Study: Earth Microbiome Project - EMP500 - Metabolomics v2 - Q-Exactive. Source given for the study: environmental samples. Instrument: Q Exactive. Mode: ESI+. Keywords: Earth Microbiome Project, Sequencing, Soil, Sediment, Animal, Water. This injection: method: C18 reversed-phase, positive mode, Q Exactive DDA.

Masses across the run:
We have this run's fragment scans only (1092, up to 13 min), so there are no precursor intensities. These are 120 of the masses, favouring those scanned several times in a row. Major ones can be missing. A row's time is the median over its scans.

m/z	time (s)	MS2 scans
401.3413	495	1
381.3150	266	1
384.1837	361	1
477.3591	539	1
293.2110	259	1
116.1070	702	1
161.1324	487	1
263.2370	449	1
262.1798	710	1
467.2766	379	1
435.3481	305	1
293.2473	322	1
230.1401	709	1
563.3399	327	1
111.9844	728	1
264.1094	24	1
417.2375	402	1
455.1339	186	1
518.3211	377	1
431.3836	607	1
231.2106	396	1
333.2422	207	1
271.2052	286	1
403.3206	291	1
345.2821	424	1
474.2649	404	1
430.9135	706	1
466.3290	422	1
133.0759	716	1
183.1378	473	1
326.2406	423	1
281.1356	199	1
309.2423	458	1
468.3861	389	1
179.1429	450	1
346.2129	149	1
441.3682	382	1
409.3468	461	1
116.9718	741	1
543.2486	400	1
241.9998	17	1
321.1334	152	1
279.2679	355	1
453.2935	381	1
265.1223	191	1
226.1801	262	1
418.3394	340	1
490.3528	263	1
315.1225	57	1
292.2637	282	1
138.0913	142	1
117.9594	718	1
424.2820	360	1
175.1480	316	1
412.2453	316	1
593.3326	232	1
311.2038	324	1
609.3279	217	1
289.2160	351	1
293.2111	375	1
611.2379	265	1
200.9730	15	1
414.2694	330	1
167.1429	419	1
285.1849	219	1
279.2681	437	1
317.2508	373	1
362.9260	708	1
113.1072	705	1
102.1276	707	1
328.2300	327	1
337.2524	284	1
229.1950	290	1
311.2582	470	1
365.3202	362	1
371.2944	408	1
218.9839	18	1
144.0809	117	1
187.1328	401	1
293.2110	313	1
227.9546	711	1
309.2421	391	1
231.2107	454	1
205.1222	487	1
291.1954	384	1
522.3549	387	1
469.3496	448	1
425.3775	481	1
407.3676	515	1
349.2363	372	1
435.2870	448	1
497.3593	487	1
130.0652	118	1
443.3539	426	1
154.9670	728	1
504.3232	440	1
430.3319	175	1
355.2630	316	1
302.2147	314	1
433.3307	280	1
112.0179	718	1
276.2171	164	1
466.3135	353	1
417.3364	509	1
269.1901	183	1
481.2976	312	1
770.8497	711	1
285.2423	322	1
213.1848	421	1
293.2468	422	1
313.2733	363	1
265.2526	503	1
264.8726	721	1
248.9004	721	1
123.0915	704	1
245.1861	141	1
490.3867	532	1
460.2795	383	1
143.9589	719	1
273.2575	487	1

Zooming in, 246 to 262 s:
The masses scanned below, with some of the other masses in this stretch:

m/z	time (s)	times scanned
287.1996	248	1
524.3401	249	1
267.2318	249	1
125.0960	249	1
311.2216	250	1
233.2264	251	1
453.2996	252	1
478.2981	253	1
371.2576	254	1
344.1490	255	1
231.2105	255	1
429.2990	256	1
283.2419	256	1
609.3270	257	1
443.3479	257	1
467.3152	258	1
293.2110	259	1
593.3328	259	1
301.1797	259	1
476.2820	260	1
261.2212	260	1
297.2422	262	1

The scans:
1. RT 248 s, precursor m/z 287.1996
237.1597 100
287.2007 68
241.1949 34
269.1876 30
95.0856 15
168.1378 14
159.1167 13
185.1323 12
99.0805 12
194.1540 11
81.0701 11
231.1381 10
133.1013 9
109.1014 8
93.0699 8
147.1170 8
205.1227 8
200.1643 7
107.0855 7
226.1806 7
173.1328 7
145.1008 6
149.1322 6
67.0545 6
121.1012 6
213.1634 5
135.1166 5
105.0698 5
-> Composition C19H27O2+; not identified further. Possibly formed in the source.

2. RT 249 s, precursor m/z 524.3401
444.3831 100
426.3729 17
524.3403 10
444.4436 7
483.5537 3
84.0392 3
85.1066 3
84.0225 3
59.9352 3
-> Best ion formula, uncertain: C29H50NO5S+.
Peaks: 524.3403 precursor; 444.3831 C29H50NO2+ loss of SO3; 426.3729 C29H48NO+ loss of H2O4S

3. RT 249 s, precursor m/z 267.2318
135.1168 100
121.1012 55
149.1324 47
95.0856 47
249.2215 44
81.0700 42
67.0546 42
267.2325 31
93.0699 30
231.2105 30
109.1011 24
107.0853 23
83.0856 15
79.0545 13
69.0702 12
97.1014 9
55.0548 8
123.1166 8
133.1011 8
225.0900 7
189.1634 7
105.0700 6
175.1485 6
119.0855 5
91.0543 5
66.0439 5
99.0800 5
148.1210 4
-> Composition C17H31O2+; not identified further.
Peaks: 267.2325 precursor; 249.2215 C17H29O+ loss of H2O; 231.2105 C17H27+ loss of 2 H2O; 189.1634 C14H21+; 149.1324 C11H17+; 133.1011 C10H13+; 123.1166 C9H15+; 119.0855 C9H11+; 109.1011 C8H13+; 107.0853 C8H11+; 105.0700 C8H9+; 99.0800 C6H11O+; 97.1014 C7H13+; 95.0856 C7H11+; 93.0699 C7H9+; 91.0543 C7H7+; 83.0856 C6H11+; 81.0700 C6H9+; 79.0545 C6H7+; 69.0702 C5H9+; 67.0546 C5H7+; 55.0548 C4H7+

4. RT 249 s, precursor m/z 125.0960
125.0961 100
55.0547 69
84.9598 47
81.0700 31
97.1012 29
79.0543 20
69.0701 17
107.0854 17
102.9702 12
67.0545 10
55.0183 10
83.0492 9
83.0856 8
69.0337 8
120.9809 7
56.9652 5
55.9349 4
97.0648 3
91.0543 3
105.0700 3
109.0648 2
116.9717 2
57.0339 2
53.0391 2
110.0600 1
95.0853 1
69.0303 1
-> Ion C8H13O+, likely [M+H]+ of C8H12O; structure open.
Peaks: 125.0961 precursor; 107.0854 C8H11+ loss of H2O; 97.1012 C7H13+ loss of CO; 97.0648 C6H9O+ loss of C2H4; 91.0543 C7H7+; 83.0856 C6H11+ loss of C2H2O; 83.0492 C5H7O+ loss of C3H6; 81.0700 C6H9+ loss of C2H4O; 79.0543 C6H7+ loss of C2H6O; 69.0701 C5H9+ loss of C3H4O; 69.0337 C4H5O+ loss of C4H8; 67.0545 C5H7+ loss of C3H6O; 55.0547 C4H7+ loss of C4H6O; 55.0183 C3H3O+ loss of C5H10

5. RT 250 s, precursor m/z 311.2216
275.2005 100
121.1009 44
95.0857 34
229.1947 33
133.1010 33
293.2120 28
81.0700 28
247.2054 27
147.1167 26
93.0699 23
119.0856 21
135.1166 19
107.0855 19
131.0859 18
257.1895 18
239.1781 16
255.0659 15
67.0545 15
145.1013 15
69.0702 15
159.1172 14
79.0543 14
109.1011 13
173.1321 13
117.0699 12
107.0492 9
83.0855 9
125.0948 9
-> Composition C18H31O4+; not identified further. Class: Fatty Acyls.
Peaks: 293.2120 C18H29O3+ loss of H2O; 275.2005 C18H27O2+ loss of 2 H2O; 257.1895 C18H25O+ loss of 3 H2O; 247.2054 C17H27O+ loss of CH2O2 + H2O; 229.1947 C17H25+; 159.1172 C12H15+; 147.1167 C11H15+; 145.1013 C11H13+; 133.1010 C10H13+; 131.0859 C10H11+; 119.0856 C9H11+; 117.0699 C9H9+; 109.1011 C8H13+; 107.0855 C8H11+; 107.0492 C7H7O+; 95.0857 C7H11+; 93.0699 C7H9+; 83.0855 C6H11+; 81.0700 C6H9+; 79.0543 C6H7+; 69.0702 C5H9+; 67.0545 C5H7+

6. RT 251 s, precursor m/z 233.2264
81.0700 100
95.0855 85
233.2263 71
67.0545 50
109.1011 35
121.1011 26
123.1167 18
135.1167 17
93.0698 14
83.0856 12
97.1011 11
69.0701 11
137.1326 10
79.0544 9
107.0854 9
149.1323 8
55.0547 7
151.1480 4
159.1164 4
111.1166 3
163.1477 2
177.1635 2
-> Composition C17H29+; not identified further.
Peaks: 233.2263 precursor; 151.1480 C11H19+ loss of C6H10; 149.1323 C11H17+ loss of C6H12; 137.1326 C10H17+ loss of C7H12; 123.1167 C9H15+; 109.1011 C8H13+; 107.0854 C8H11+; 97.1011 C7H13+; 95.0855 C7H11+; 93.0698 C7H9+; 83.0856 C6H11+; 81.0700 C6H9+; 79.0544 C6H7+; 69.0701 C5H9+; 67.0545 C5H7+; 55.0547 C4H7+

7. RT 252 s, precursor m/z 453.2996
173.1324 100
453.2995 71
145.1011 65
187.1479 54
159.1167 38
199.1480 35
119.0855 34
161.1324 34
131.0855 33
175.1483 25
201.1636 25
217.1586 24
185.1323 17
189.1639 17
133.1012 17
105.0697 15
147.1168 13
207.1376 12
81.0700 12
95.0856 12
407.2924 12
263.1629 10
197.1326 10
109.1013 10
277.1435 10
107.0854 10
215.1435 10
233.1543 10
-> Composition C29H41O4+; not identified further.
Peaks: 453.2995 precursor; 277.1435 C16H21O4+; 233.1543 C15H21O2+; 217.1586 C15H21O+; 215.1435 C15H19O+; 207.1376 C13H19O2+; 201.1636 C15H21+; 199.1480 C15H19+; 197.1326 C15H17+; 189.1639 C14H21+; 187.1479 C14H19+; 185.1323 C14H17+; 175.1483 C13H19+; 173.1324 C13H17+; 161.1324 C12H17+; 159.1167 C12H15+; 147.1168 C11H15+; 145.1011 C11H13+; 133.1012 C10H13+; 131.0855 C10H11+; 119.0855 C9H11+; 109.1013 C8H13+; 107.0854 C8H11+; 105.0697 C8H9+; 95.0856 C7H11+; 81.0700 C6H9+

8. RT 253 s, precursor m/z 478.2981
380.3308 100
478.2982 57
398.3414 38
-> Best ion formula, uncertain: C27H44NO4S+.
Peaks: 478.2982 precursor; 398.3414 C27H44NO+ loss of SO3; 380.3308 C27H42N+ loss of H2O4S

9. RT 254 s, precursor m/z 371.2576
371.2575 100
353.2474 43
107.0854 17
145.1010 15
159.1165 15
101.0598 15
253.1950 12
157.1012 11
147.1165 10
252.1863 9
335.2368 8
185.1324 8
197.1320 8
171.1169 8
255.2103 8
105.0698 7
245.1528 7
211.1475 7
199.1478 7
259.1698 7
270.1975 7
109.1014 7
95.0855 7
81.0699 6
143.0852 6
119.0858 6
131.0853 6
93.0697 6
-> Composition C24H35O3+; not identified further. Class: Steroids and steroid derivatives.
Peaks: 371.2575 precursor; 353.2474 C24H33O2+ loss of H2O; 335.2368 C24H31O+ loss of 2 H2O; 270.1975 C19H26O+•; 259.1698 C17H23O2+; 255.2103 C19H27+; 253.1950 C19H25+; 252.1863 C19H24+•; 245.1528 C16H21O2+; 211.1475 C16H19+; 199.1478 C15H19+; 197.1320 C15H17+; 185.1324 C14H17+; 171.1169 C13H15+; 159.1165 C12H15+; 157.1012 C12H13+; 147.1165 C11H15+; 145.1010 C11H13+; 143.0852 C11H11+; 131.0853 C10H11+; 119.0858 C9H11+; 109.1014 C8H13+; 107.0854 C8H11+; 105.0698 C8H9+; 101.0598 C5H9O2+; 95.0855 C7H11+; 93.0697 C7H9+; 81.0699 C6H9+

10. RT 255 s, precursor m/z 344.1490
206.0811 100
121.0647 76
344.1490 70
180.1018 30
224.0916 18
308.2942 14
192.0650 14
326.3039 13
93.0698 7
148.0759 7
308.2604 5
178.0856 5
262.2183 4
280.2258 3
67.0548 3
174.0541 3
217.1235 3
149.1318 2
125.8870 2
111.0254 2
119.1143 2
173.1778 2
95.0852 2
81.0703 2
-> Ion C19H22NO5+, likely [M+H]+ of C19H21NO5; structure open.
Peaks: 344.1490 precursor; 224.0916 C11H14NO4+; 206.0811 C11H12NO3+; 192.0650 C10H10NO3+; 180.1018 C10H14NO2+; 178.0856 C10H12NO2+; 148.0759 C9H10NO+; 121.0647 C8H9O+; 93.0698 C7H9+
Ranked candidates for C19H21NO5 [M+H]+: CCc1cncc(C(=O)OC)c1CC(=O)OCCc1ccc(O)cc1, p=28%; not listed, p=72%

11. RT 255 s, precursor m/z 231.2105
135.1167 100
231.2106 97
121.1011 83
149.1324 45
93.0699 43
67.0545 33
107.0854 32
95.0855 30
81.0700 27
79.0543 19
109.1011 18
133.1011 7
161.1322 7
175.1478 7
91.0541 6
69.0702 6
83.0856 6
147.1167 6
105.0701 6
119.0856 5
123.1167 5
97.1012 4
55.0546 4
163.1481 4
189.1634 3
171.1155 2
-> Composition C17H27+; not identified further.
Peaks: 231.2106 precursor; 175.1478 C13H19+ loss of C4H8; 161.1322 C12H17+ loss of C5H10; 149.1324 C11H17+ loss of C6H10; 147.1167 C11H15+ loss of C6H12; 133.1011 C10H13+ loss of C7H14; 123.1167 C9H15+; 119.0856 C9H11+; 109.1011 C8H13+; 107.0854 C8H11+; 105.0701 C8H9+; 97.1012 C7H13+; 95.0855 C7H11+; 93.0699 C7H9+; 91.0541 C7H7+; 83.0856 C6H11+; 81.0700 C6H9+; 79.0543 C6H7+; 69.0702 C5H9+; 67.0545 C5H7+; 55.0546 C4H7+

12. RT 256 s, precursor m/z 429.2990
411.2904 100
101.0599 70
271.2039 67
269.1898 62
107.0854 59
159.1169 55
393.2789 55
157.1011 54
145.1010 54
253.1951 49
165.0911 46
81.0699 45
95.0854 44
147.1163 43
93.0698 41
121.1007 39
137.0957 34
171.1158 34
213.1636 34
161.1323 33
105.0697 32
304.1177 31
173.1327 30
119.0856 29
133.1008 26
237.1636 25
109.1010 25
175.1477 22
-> Best ion formula, uncertain: C27H41O4+.
Peaks: 411.2904 C27H39O3+ loss of H2O; 393.2789 C27H37O2+ loss of 2 H2O; 269.1898 C19H25O+; 253.1951 C19H25+; 237.1636 C18H21+; 213.1636 C16H21+; 175.1477 C13H19+; 173.1327 C13H17+; 171.1158 C13H15+; 165.0911 C10H13O2+; 161.1323 C12H17+; 159.1169 C12H15+; 157.1011 C12H13+; 147.1163 C11H15+; 145.1010 C11H13+; 137.0957 C9H13O+; 133.1008 C10H13+; 119.0856 C9H11+; 109.1010 C8H13+; 107.0854 C8H11+; 105.0697 C8H9+; 101.0599 C5H9O2+; 95.0854 C7H11+; 93.0698 C7H9+; 81.0699 C6H9+

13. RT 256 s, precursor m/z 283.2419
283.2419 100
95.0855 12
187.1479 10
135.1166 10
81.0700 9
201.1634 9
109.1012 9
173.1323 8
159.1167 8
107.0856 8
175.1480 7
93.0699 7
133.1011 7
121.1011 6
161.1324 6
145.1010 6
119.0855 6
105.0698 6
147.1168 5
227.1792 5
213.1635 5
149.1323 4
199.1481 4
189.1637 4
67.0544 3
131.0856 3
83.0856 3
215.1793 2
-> Composition C21H31+; not identified further.
Peaks: 283.2419 precursor; 227.1792 C17H23+ loss of C4H8; 215.1793 C16H23+ loss of C5H8; 213.1635 C16H21+ loss of C5H10; 201.1634 C15H21+ loss of C6H10; 199.1481 C15H19+ loss of C6H12; 189.1637 C14H21+ loss of C7H10; 187.1479 C14H19+ loss of C7H12; 175.1480 C13H19+; 173.1323 C13H17+; 161.1324 C12H17+; 159.1167 C12H15+; 149.1323 C11H17+; 147.1168 C11H15+; 145.1010 C11H13+; 133.1011 C10H13+; 131.0856 C10H11+; 119.0855 C9H11+; 109.1012 C8H13+; 107.0856 C8H11+; 105.0698 C8H9+; 95.0855 C7H11+; 93.0699 C7H9+; 83.0856 C6H11+; 81.0700 C6H9+; 67.0544 C5H7+

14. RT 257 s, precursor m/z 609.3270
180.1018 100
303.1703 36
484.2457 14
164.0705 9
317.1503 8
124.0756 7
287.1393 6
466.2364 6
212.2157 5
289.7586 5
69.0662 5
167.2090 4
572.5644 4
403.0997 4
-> Ion C33H45N4O7+, likely [M+H]+ of C33H44N4O7; structure open. Class: Tetrapyrroles and derivatives.
Peaks: 484.2457 C28H36O7+•; 466.2364 C31H32NO3+; 317.1503 C17H21N2O4+; 303.1703 C17H23N2O3+; 287.1393 C16H19N2O3+; 180.1018 C10H14NO2+; 164.0705 C9H10NO2+; 124.0756 C7H10NO+

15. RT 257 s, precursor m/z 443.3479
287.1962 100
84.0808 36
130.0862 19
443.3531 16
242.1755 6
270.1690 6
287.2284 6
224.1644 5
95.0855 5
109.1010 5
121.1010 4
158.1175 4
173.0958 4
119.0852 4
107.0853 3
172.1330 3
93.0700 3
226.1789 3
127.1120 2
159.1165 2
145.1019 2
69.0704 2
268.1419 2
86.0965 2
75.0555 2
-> Best ion formula, uncertain: C24H47N2O5+. This ion alone may not settle the call.
Peaks: 443.3531 precursor; 287.1962 C14H27N2O4+; 270.1690 C14H24NO4+; 242.1755 C13H24NO3+; 224.1644 C13H22NO2+; 173.0958 C12H13O+; 158.1175 C8H16NO2+; 130.0862 C6H12NO2+; 109.1010 C8H13+; 95.0855 C7H11+; 84.0808 C5H10N+

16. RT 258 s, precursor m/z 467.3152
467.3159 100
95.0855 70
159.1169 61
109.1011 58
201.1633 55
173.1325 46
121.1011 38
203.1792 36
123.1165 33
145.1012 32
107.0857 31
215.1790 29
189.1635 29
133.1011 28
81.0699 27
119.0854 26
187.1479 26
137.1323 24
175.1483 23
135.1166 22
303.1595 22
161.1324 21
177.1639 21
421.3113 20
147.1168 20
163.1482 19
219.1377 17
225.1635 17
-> Composition C30H43O4+; not identified further.
Peaks: 467.3159 precursor; 303.1595 C18H23O4+; 225.1635 C17H21+; 219.1377 C14H19O2+; 215.1790 C16H23+; 203.1792 C15H23+; 201.1633 C15H21+; 189.1635 C14H21+; 187.1479 C14H19+; 177.1639 C13H21+; 175.1483 C13H19+; 173.1325 C13H17+; 163.1482 C12H19+; 161.1324 C12H17+; 159.1169 C12H15+; 147.1168 C11H15+; 145.1012 C11H13+; 137.1323 C10H17+; 133.1011 C10H13+; 123.1165 C9H15+; 119.0854 C9H11+; 109.1011 C8H13+; 107.0857 C8H11+; 95.0855 C7H11+; 81.0699 C6H9+

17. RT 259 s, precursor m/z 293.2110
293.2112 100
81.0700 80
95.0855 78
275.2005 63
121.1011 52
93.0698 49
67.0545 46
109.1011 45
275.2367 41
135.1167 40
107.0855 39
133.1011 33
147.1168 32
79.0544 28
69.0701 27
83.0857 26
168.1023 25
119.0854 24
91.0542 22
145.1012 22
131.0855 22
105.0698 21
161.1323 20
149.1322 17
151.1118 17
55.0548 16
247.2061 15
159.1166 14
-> Composition C18H29O3+; not identified further. Class: Fatty Acyls.
Peaks: 293.2112 precursor; 275.2005 C18H27O2+ loss of H2O; 247.2061 C17H27O+ loss of CH2O2; 161.1323 C12H17+; 159.1166 C12H15+; 151.1118 C10H15O+; 149.1322 C11H17+; 147.1168 C11H15+; 145.1012 C11H13+; 133.1011 C10H13+; 131.0855 C10H11+; 119.0854 C9H11+; 109.1011 C8H13+; 107.0855 C8H11+; 105.0698 C8H9+; 95.0855 C7H11+; 93.0698 C7H9+; 91.0542 C7H7+; 83.0857 C6H11+; 81.0700 C6H9+; 79.0544 C6H7+; 69.0701 C5H9+; 67.0545 C5H7+; 55.0548 C4H7+

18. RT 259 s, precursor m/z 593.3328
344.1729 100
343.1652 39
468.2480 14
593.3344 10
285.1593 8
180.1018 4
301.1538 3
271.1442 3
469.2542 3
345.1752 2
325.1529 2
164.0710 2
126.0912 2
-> Ion C33H45N4O6+, likely [M+H]+ of C33H44N4O6; structure open. Class: Tetrapyrroles and derivatives.
Peaks: 593.3344 precursor; 468.2480 C26H34N3O5+; 344.1729 C19H24N2O4+•; 343.1652 C19H23N2O4+; 285.1593 C17H21N2O2+
Ranked candidates for C33H44N4O6 [M+H]+: CCC1=C(C)C(Cc2[nH]c(C=C3N=C(CC4NC(=O)C(C)C4CC)C(C)=C3CCC(=O)O)c(CCC(=O)O)c2C)NC1=O (in silico), p=16%; not listed, p=84%

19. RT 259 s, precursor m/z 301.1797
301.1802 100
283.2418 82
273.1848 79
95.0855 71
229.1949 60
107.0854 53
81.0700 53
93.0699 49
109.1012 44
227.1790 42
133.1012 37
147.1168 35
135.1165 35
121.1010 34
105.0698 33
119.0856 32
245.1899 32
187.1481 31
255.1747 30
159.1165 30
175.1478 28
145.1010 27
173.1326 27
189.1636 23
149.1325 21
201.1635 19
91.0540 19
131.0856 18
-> Composition C19H25O3+; not identified further.
Peaks: 301.1802 precursor; 273.1848 C18H25O2+ loss of CO; 255.1747 C18H23O+ loss of CH2O2; 245.1899 C17H25O+ loss of C2O2; 229.1949 C17H25+ loss of C2O3; 227.1790 C17H23+ loss of C2H2O3; 201.1635 C15H21+; 189.1636 C14H21+; 187.1481 C14H19+; 175.1478 C13H19+; 173.1326 C13H17+; 159.1165 C12H15+; 149.1325 C11H17+; 147.1168 C11H15+; 145.1010 C11H13+; 133.1012 C10H13+; 131.0856 C10H11+; 119.0856 C9H11+; 109.1012 C8H13+; 107.0854 C8H11+; 105.0698 C8H9+; 95.0855 C7H11+; 93.0699 C7H9+; 91.0540 C7H7+; 81.0700 C6H9+

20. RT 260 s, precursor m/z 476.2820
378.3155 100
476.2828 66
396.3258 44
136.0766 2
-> Best ion formula, uncertain: C27H42NO4S+. A better scan would help confirm this.
Peaks: 476.2828 precursor; 396.3258 C27H42NO+ loss of SO3; 378.3155 C27H40N+ loss of H2O4S

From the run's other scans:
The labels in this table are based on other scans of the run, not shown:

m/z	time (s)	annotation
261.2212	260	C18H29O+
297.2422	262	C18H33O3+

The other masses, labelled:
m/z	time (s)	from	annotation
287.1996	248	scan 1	probably C19H27O2+
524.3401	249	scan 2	tentatively C29H50NO5S+
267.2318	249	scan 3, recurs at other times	C17H31O2+ (perhaps background, or a peak's tail)
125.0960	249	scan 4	probably C8H12O [M+H]+
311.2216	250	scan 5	C18H31O4+
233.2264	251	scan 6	C17H29+
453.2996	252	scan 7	C29H41O4+
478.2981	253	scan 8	tentatively C27H44NO4S+
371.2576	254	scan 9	C24H35O3+
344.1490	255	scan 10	probably C19H21NO5 [M+H]+
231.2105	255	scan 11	C17H27+
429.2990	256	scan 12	tentatively C27H41O4+
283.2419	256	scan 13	C21H31+
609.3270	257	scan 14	probably C33H44N4O7 [M+H]+
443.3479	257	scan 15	tentatively C24H47N2O5+
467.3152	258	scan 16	C30H43O4+
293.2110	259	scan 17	C18H29O3+
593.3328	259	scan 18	probably C33H44N4O6 [M+H]+
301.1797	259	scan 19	C19H25O3+
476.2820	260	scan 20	tentatively C27H42NO4S+